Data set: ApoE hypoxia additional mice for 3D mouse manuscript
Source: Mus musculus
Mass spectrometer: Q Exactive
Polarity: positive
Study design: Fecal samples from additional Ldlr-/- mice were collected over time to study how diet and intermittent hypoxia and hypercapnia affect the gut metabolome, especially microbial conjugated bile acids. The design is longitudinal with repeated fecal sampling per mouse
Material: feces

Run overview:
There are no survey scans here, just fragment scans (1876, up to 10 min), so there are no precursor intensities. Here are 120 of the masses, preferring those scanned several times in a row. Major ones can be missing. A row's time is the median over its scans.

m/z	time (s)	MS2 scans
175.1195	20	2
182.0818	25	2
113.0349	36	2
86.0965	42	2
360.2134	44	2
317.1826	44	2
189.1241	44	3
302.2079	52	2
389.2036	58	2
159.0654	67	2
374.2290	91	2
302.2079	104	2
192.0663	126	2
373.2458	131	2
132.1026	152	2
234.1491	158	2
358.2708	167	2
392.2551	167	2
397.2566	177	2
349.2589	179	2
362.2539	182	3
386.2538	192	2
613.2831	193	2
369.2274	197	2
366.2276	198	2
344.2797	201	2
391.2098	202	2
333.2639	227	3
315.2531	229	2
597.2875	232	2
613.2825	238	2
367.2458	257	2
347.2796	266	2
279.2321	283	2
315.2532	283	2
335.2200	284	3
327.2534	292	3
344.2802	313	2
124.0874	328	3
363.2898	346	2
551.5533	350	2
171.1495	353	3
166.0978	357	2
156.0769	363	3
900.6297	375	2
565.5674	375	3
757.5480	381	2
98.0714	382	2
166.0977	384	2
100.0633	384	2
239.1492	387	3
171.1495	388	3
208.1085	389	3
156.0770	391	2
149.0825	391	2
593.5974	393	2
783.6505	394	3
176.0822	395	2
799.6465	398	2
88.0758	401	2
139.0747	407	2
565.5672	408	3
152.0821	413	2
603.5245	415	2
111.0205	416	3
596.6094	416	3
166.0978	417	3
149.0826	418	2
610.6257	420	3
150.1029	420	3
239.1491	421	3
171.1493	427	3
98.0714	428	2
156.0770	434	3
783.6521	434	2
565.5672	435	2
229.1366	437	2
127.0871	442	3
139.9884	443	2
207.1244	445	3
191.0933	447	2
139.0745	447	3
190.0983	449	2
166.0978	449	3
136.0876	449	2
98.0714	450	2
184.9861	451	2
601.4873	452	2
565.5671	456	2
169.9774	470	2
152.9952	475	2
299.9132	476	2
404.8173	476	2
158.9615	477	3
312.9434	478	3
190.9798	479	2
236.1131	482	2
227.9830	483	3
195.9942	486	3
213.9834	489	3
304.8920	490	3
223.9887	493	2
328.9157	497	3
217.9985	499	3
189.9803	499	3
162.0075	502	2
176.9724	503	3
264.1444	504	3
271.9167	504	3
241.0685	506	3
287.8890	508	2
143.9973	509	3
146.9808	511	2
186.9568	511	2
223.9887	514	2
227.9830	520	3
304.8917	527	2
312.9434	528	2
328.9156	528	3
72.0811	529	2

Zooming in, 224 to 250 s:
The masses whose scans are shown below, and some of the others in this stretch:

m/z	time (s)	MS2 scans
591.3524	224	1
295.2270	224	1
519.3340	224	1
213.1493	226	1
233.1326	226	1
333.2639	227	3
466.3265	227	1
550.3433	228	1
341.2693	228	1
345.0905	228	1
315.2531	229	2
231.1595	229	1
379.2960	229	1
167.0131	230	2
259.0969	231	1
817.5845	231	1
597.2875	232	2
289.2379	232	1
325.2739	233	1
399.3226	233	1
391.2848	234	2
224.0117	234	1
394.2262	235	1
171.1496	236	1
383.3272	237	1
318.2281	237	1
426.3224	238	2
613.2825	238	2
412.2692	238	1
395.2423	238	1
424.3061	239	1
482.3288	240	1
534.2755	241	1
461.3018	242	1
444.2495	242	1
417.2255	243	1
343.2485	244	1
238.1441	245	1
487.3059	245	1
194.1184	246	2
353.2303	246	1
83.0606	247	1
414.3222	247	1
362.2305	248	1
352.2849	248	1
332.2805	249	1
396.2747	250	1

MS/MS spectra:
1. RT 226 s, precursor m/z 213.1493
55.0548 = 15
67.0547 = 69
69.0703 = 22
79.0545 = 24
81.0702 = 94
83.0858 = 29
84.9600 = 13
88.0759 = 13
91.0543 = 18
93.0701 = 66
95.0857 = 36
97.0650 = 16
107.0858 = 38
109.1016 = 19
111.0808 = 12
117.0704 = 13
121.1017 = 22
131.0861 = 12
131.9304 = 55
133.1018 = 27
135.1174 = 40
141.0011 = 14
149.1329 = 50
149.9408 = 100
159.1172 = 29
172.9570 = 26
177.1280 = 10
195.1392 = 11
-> Ion formula C12H21O3+; adduct and structure open. Confidence 1.00.
Assigned peaks:
55.0548 C4H7+
67.0547 C5H7+
69.0703 C5H9+
79.0545 C6H7+
81.0702 C6H9+
83.0858 C6H11+
91.0543 C7H7+
93.0701 C7H9+
95.0857 C7H11+
97.0650 C6H9O+
107.0858 C8H11+
109.1016 C8H13+
111.0808 C7H11O+
117.0704 C9H9+
121.1017 C9H13+ loss of C3H8O3
131.0861 C10H11+
133.1018 C10H13+
135.1174 C10H15+ loss of C2H6O3
149.1329 C11H17+ loss of CH2O2 + H2O
159.1172 C12H15+ loss of 3 H2O
177.1280 C12H17O+ loss of 2 H2O
195.1392 C12H19O2+ loss of H2O

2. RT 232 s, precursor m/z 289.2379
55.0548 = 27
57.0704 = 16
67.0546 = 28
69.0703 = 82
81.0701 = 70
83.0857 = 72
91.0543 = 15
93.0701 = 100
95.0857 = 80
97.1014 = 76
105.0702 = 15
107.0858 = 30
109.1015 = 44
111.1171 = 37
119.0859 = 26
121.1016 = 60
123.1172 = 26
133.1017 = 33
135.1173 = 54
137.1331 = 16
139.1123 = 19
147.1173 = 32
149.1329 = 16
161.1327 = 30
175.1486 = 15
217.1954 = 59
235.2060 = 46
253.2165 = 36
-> Ion C16H33O4+, likely [M+H]+ of C16H32O4; structure open. Confidence 1.00.
Possible structures for C16H32O4 [M+H]+ (probability):
10,16-dihydroxyhexadecanoic acid, O=C(O)CCCCCCCCC(O)CCCCCCO, p=13%
9,16-dihydroxy-palmitic acid, O=C(O)CCCCCCCC(O)CCCCCCCO, p=5%
11,16-dihydroxyhexadecanoic acid, O=C(O)CCCCCCCCCC(O)CCCCCO, p=3%
none of these, p=79%
Assigned peaks:
55.0548 C4H7+
57.0704 C4H9+
67.0546 C5H7+
69.0703 C5H9+
81.0701 C6H9+
83.0857 C6H11+
91.0543 C7H7+
93.0701 C7H9+
95.0857 C7H11+
97.1014 C7H13+
105.0702 C8H9+
107.0858 C8H11+
109.1015 C8H13+
111.1171 C8H15+
119.0859 C9H11+
121.1016 C9H13+
123.1172 C9H15+
133.1017 C10H13+
135.1173 C10H15+
137.1331 C10H17+
139.1123 C9H15O+
147.1173 C11H15+
149.1329 C11H17+
175.1486 C13H19+
217.1954 C16H25+
235.2060 C16H27O+ loss of 3 H2O
253.2165 C16H29O2+ loss of 2 H2O

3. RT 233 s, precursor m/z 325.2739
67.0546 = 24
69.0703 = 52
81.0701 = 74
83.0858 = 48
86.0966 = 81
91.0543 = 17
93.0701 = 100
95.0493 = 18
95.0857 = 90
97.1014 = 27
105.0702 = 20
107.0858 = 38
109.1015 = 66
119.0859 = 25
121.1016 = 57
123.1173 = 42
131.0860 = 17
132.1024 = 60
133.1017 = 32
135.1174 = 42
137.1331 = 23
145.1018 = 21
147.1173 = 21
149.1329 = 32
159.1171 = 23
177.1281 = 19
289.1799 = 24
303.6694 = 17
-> Low-mass fragments fit 149.1329 C11H17+, 137.1331 C10H17+, 135.1174 C10H15+, 123.1173 C9H15+, 121.1016 C9H13+, 119.0859 C9H11+, 109.1015 C8H13+, 107.0858 C8H11+, 105.0702 C8H9+, 97.1014 C7H13+, 95.0857 C7H11+, 95.0493 C6H7O+, 93.0701 C7H9+, 91.0543 C7H7+, 86.0966 C5H12N+, 83.0858 C6H11+, 81.0701 C6H9+, 69.0703 C5H9+, 67.0546 C5H7+. Possible markers: 91.0543 (benzyl or tropylium), 86.0966 (leucine or isoleucine immonium).

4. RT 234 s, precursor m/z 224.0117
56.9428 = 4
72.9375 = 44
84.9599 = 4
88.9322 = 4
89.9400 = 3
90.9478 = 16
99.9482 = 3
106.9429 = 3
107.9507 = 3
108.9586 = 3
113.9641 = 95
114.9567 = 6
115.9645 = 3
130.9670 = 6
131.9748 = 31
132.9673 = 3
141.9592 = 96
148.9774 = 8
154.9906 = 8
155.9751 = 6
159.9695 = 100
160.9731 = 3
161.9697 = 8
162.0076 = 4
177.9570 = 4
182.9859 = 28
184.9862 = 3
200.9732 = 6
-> Reads as inorganic or metal-containing ion. Confidence 0.80.

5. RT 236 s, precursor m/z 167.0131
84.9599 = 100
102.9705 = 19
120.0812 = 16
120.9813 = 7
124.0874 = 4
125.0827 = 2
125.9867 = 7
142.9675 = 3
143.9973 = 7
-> Likely calcium adduct ion: CaC5H7N2O2+. Confidence 0.86.

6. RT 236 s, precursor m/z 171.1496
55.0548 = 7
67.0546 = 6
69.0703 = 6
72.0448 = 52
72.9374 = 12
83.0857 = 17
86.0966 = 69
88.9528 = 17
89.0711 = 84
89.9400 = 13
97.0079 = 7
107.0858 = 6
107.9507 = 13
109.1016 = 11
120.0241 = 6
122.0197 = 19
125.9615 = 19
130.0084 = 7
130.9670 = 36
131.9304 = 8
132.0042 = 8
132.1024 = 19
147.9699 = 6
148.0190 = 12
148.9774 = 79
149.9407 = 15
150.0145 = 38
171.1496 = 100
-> Best ion formula, uncertain: C9H19N2O+. A better scan would help confirm this.

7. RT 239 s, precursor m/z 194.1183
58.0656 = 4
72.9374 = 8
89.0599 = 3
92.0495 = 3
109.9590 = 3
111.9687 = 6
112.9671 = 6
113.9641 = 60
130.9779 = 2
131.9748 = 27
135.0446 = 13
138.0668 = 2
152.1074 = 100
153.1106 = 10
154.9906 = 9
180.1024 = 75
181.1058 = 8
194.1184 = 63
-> Tentatively fusaric acid methyl ester, CCCCc1ccc(C(=O)OC)nc1 (C11H15NO2, [M+H]+). A better scan would help confirm this. Confidence 0.50.
Possible structures for C11H15NO2 [M+H]+ (probability):
fusaric acid methyl ester, CCCCc1ccc(C(=O)OC)nc1, p=50%
none of these, p=50%
Assigned peaks:
58.0656 C3H8N+
135.0446 C8H7O2+ loss of C3H9N
152.1074 C9H14NO+ loss of C2H2O
180.1024 C10H14NO2+ loss of CH2
194.1184 C11H16NO2+ precursor

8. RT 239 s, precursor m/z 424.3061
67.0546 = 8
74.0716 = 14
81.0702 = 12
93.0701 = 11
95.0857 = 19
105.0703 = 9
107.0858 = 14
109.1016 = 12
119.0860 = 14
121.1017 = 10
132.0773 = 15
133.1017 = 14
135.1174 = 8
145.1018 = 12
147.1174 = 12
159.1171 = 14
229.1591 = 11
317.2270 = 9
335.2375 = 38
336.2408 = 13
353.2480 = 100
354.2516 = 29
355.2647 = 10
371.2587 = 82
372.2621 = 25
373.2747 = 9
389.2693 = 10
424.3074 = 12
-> Likely 3-Dehydrocholic acid, CC(CCC(=O)O)C1CCC2C3C(O)CC4CC(=O)CCC4(C)C3CC(O)C12C or a close isomer (C24H38O5, [M+NH4]+). Confidence 0.83. Class: Steroids and steroid derivatives.
Possible structures for C24H38O5 [M+NH4]+ (probability):
3-Dehydrocholic acid, CC(CCC(=O)O)C1CCC2C3C(O)CC4CC(=O)CCC4(C)C3CC(O)C12C, p=37%
none of these, p=63%
Assigned peaks:
67.0546 C5H7+
81.0702 C6H9+
93.0701 C7H9+
95.0857 C7H11+
105.0703 C8H9+
107.0858 C8H11+
109.1016 C8H13+
119.0860 C9H11+
121.1017 C9H13+
133.1017 C10H13+
135.1174 C10H15+
145.1018 C11H13+
147.1174 C11H15+
159.1171 C12H15+
229.1591 C16H21O+
335.2375 C24H31O+
353.2480 C24H33O2+
371.2587 C24H35O3+ loss of 2 H2O + NH3
389.2693 C24H37O4+ loss of H2O + NH3
424.3074 C24H42NO5+ precursor

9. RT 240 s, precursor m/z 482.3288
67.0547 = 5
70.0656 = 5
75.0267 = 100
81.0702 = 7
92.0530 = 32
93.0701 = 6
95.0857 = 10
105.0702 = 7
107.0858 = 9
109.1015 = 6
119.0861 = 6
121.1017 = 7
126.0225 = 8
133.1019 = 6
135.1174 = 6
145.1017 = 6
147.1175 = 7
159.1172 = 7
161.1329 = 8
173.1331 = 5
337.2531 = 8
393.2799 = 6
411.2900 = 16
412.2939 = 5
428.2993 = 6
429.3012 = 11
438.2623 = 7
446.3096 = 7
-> Tentatively CSCCNC(=O)CCC(C)C1CCC2C3C(O)C(O)C4CC(O)CCC4(C)C3CCC12C (C27H47NO4S, [M+H]+). Confidence 0.53.
Possible structures for C27H47NO4S [M+H]+ (probability):
CSCCNC(=O)CCC(C)C1CCC2C3C(O)C(O)C4CC(O)CCC4(C)C3CCC12C, p=53%
CSCCNC(=O)CCC(C)C1CCC2C3C(O)CC4CC(O)CCC4(C)C3CC(O)C12C, p=17%
none of these, p=30%
Assigned peaks:
67.0547 C5H7+
70.0656 C4H8N+
75.0267 C3H7S+
81.0702 C6H9+
92.0530 C3H10NS+
93.0701 C7H9+
95.0857 C7H11+
105.0702 C8H9+
107.0858 C8H11+
109.1015 C8H13+
119.0861 C9H11+
121.1017 C9H13+
126.0225 C2H8NO3S+
133.1019 C10H13+
135.1174 C10H15+
145.1017 C11H13+
147.1175 C11H15+
159.1172 C12H15+
161.1329 C12H17+
173.1331 C13H17+
337.2531 C24H33O+
428.2993 C27H42NOS+ loss of 3 H2O
446.3096 C27H44NO2S+ loss of 2 H2O

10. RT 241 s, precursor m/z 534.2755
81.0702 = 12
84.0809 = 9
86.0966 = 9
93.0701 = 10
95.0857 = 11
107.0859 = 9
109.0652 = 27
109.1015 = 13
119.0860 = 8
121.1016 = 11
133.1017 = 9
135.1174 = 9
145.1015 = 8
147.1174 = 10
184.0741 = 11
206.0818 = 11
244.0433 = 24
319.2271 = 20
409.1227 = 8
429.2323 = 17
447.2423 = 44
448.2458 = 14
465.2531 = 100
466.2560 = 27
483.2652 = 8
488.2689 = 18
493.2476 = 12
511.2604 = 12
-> Low-mass fragments fit 147.1174 C11H15+, 145.1015 C11H13+, 135.1174 C10H15+, 133.1017 C10H13+, 121.1016 C9H13+, 119.0860 C9H11+, 109.1015 C8H13+, 109.0652 C7H9O+, 107.0859 C8H11+, 95.0857 C7H11+, 93.0701 C7H9+, 86.0966 C5H12N+, 84.0809 C5H10N+, 81.0702 C6H9+.

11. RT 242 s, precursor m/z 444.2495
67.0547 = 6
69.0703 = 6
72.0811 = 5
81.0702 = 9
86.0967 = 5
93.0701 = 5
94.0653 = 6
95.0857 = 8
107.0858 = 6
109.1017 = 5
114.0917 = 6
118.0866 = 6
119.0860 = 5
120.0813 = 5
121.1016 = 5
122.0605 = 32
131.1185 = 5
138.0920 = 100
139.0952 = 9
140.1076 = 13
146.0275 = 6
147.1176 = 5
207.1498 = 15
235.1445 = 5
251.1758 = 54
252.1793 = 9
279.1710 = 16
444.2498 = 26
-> Formula candidates: C24H34N3O5+, score 0.57. Top candidate: [M+H]+ of C24H33N3O5. If C24H34N3O5+: peaks explained: 279.1710 C15H23N2O3+, 251.1758 C14H23N2O2+, 235.1445 C13H19N2O2+, 207.1498 C12H19N2O+, 147.1176 C11H15+, 140.1076 C8H14NO+, 138.0920 C8H12NO+, 131.1185 C6H15N2O+, 122.0605 C7H8NO+, 121.1016 C9H13+, 120.0813 C8H10N+, 119.0860 C9H11+, 118.0866 C5H12NO2+, 114.0917 C6H12NO+, 109.1017 C8H13+, 107.0858 C8H11+, 95.0857 C7H11+, 94.0653 C6H8N+, 93.0701 C7H9+, 86.0967 C5H12N+, 81.0702 C6H9+, 72.0811 C4H10N+, 69.0703 C5H9+, 67.0547 C5H7+.

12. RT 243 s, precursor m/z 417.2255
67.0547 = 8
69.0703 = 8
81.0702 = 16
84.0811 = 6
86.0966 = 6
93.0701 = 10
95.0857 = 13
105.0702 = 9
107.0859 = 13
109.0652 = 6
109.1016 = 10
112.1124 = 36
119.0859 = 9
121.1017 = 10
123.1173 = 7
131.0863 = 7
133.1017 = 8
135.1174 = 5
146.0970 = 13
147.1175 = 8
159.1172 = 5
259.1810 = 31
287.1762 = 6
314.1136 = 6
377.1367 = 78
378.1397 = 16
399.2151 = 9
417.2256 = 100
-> Best ion formula, uncertain: C22H34NaO6+. A better scan would help confirm this. Much of the strong signal is not assigned to this ion.

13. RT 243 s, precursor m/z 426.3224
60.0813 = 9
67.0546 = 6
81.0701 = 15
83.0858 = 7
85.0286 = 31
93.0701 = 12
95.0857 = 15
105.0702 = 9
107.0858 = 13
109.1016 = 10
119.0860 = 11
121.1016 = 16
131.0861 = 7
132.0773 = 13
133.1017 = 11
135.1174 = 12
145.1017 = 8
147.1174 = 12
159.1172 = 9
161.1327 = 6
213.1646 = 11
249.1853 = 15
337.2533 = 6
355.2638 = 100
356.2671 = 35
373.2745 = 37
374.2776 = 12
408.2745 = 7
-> Ion C24H44NO5+, likely [M+NH4]+ of C24H40O5; structure open. Confidence 0.94. Class: Steroids and steroid derivatives.
Possible structures for C24H40O5 [M+NH4]+ (probability):
CC(CCC(=O)O)C1CCC2C3CCC4CC(O)(O)CCC4(C)C3CC(O)C12C, p=7%
cholic acid, CC(CCC(=O)O)C1CCC2C3C(O)CC4CC(O)CCC4(C)C3CC(O)C12C, p=6%
CC(CCC(=O)O)C1CCC2C3CCC4(O)CC(O)CCC4(C)C3CC(O)C12C, p=5%
6a,12a-Dihydroxylithocholic acid, CC(CCC(=O)O)C1CCC2C3CC(O)C4CC(O)CCC4(C)C3CC(O)C12C, p=5%
CC(CCC(=O)O)C1CCC2C3C(O)CC4CC(O)CCC4(C)C3C(O)CC12C, p=5%
none of these, p=72%
Assigned peaks:
67.0546 C5H7+
81.0701 C6H9+
83.0858 C6H11+
85.0286 C4H5O2+
93.0701 C7H9+
95.0857 C7H11+
105.0702 C8H9+
107.0858 C8H11+
109.1016 C8H13+
119.0860 C9H11+
121.1016 C9H13+
131.0861 C10H11+
133.1017 C10H13+
135.1174 C10H15+
145.1017 C11H13+
147.1174 C11H15+
159.1172 C12H15+
161.1327 C12H17+
213.1646 C16H21+
249.1853 C16H25O2+
337.2533 C24H33O+
355.2638 C24H35O2+
373.2745 C24H37O3+ loss of 2 H2O + NH3

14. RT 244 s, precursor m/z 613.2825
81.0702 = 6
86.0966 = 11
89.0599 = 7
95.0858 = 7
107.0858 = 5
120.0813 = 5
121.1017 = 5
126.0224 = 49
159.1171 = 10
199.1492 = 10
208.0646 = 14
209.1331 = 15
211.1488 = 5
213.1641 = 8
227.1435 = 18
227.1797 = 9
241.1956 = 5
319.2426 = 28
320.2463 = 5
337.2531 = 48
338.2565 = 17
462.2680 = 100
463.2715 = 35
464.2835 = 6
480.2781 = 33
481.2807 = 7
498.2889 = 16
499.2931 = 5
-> Ion formula C26H49N2O10S2+; adduct and structure open. Confidence 0.99. Class: Steroids and steroid derivatives.
Assigned peaks:
81.0702 C6H9+
86.0966 C5H12N+
89.0599 C4H9O2+
95.0858 C7H11+
107.0858 C8H11+
120.0813 C8H10N+
121.1017 C9H13+
126.0224 C2H8NO3S+
159.1171 C12H15+
199.1492 C15H19+
208.0646 C7H14NO4S+
211.1488 C16H19+
213.1641 C16H21+
227.1435 C16H19O+
227.1797 C17H23+
241.1956 C18H25+

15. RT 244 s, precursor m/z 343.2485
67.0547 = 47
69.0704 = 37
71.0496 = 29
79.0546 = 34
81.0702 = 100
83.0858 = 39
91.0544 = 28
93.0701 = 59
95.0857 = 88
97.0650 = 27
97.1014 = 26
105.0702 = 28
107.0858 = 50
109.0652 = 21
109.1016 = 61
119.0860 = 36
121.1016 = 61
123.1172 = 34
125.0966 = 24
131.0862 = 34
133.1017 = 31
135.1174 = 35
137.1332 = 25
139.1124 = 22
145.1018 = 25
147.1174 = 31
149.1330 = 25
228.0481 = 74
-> Ion C19H35O5+, likely [M+H]+ of C19H34O5; structure open. Confidence 0.83.
Assigned peaks:
67.0547 C5H7+
69.0704 C5H9+
71.0496 C4H7O+
79.0546 C6H7+
81.0702 C6H9+
83.0858 C6H11+
91.0544 C7H7+
93.0701 C7H9+
95.0857 C7H11+
97.0650 C6H9O+
97.1014 C7H13+
105.0702 C8H9+
107.0858 C8H11+
109.0652 C7H9O+
109.1016 C8H13+
119.0860 C9H11+
121.1016 C9H13+
123.1172 C9H15+
125.0966 C8H13O+
131.0862 C10H11+
133.1017 C10H13+
135.1174 C10H15+
137.1332 C10H17+
139.1124 C9H15O+
145.1018 C11H13+
147.1174 C11H15+
149.1330 C11H17+

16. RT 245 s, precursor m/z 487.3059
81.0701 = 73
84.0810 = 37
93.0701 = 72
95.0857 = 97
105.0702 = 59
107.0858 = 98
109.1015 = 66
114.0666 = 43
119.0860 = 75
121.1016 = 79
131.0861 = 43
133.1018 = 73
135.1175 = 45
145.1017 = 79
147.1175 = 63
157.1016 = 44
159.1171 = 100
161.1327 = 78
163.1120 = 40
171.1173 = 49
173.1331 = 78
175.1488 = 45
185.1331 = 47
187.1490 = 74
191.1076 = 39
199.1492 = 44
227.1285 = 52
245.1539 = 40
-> Low-mass fragments fit 173.1331 C13H17+, 171.1173 C13H15+, 163.1120 C11H15O+, 161.1327 C12H17+, 159.1171 C12H15+, 157.1016 C12H13+, 147.1175 C11H15+, 145.1017 C11H13+, 135.1175 C10H15+, 133.1018 C10H13+, 131.0861 C10H11+, 121.1016 C9H13+, 119.0860 C9H11+, 114.0666 C4H8N3O+, 109.1015 C8H13+, 107.0858 C8H11+, 105.0702 C8H9+, 95.0857 C7H11+, 93.0701 C7H9+, 84.0810 C5H10N+, 81.0701 C6H9+. Possible markers: 84.0810 (lysine or pipecolate immonium).

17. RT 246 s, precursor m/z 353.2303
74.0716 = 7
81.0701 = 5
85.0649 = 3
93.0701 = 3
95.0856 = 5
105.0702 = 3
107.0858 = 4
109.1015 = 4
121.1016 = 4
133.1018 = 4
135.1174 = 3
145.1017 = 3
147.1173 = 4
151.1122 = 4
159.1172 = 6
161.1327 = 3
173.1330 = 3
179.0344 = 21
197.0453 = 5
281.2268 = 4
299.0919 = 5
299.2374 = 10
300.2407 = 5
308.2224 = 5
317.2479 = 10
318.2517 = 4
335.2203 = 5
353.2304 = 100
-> Best ion formula, uncertain: C18H34NaO5+.

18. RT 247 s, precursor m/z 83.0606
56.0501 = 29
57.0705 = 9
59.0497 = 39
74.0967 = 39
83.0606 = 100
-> Ion formula C4H7N2+; adduct and structure open.

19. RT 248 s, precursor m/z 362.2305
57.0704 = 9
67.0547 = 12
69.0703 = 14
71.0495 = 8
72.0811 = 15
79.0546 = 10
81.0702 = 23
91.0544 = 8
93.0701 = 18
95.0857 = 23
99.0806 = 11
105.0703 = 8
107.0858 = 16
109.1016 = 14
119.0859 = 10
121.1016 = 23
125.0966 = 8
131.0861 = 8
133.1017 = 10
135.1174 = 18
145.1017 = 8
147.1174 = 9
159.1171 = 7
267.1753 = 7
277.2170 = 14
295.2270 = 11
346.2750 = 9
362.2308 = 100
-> Ion C19H33NNaO4+, likely [M+Na]+ of C19H33NO4; structure open. Another ion of the same compound would help confirm this. Confidence 0.84.
Assigned peaks:
57.0704 C4H9+
67.0547 C5H7+
69.0703 C5H9+
71.0495 C4H7O+
72.0811 C4H10N+
79.0546 C6H7+
81.0702 C6H9+
91.0544 C7H7+
93.0701 C7H9+
95.0857 C7H11+
99.0806 C6H11O+
105.0703 C8H9+
107.0858 C8H11+
109.1016 C8H13+
119.0859 C9H11+
121.1016 C9H13+
125.0966 C8H13O+
131.0861 C10H11+
133.1017 C10H13+
135.1174 C10H15+
145.1017 C11H13+
147.1174 C11H15+
159.1171 C12H15+
267.1753 C19H23O+
277.2170 C18H29O2+ loss of CH4NNaO2
295.2270 C18H31O3+ loss of CH2NNaO
362.2308 C19H33NNaO4+ precursor

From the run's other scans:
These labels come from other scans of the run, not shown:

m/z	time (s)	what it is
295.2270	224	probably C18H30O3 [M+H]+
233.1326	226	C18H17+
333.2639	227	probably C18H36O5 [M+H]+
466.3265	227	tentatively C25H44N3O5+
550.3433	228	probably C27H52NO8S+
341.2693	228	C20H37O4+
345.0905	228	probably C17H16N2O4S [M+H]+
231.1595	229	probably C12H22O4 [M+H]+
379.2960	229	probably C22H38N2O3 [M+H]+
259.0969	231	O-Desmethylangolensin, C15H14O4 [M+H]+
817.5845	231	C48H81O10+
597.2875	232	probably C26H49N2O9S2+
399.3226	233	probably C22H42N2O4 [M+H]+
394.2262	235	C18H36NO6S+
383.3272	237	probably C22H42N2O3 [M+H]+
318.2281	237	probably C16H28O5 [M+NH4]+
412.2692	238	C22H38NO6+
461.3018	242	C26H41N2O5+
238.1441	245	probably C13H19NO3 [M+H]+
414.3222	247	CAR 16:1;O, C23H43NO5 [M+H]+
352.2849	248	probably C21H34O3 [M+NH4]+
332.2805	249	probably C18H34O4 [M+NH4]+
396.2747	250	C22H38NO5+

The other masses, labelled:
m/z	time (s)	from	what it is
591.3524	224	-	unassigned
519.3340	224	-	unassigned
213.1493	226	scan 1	C12H21O3+
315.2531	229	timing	probably [M+H-H2O]+ of the molecule that gives 333.2639 (C18H36O5)
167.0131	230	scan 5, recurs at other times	probably a calcium adduct ion (perhaps background, or a peak's tail)
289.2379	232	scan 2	probably C16H32O4 [M+H]+
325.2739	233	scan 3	unassigned
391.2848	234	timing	probably [M+H-H2O]+ of the molecule that gives 426.3224 (C24H40O5)
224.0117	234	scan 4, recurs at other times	probably an inorganic or metal-containing ion (perhaps background, or a peak's tail)
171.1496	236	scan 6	tentatively C9H19N2O+
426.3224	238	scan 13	probably C24H40O5 [M+NH4]+
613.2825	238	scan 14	C26H49N2O10S2+
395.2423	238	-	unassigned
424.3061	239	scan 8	likely 3-Dehydrocholic acid or an isomer, C24H38O5 [M+NH4]+
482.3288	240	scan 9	tentatively CSCCNC(=O)CCC(C)C1CCC2C3C(O)C(O)C4CC(O)CCC4(C)C3CCC12C, C27H47NO4S [M+H]+
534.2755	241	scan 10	unassigned
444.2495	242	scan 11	unassigned
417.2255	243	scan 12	tentatively C22H34NaO6+ (the spectrum may be mixed)
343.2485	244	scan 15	probably C19H34O5 [M+H]+
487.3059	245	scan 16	unassigned
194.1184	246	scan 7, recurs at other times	tentatively fusaric acid methyl ester, C11H15NO2 [M+H]+ (perhaps background, or a peak's tail)
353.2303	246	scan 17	tentatively C18H34NaO5+
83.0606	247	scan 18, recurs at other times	probably C4H7N2+ (perhaps background, or a peak's tail)
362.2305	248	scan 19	probably C19H33NO4 [M+Na]+

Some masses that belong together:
- At 227 s, 2 masses probably come from one molecule, C18H36O5: 333.2639 [M+H]+ and 315.2531 [M+H-H2O]+.
- At 238 s, 2 masses probably come from one molecule, C24H40O5: 426.3224 [M+NH4]+ and 391.2848 [M+H-H2O]+.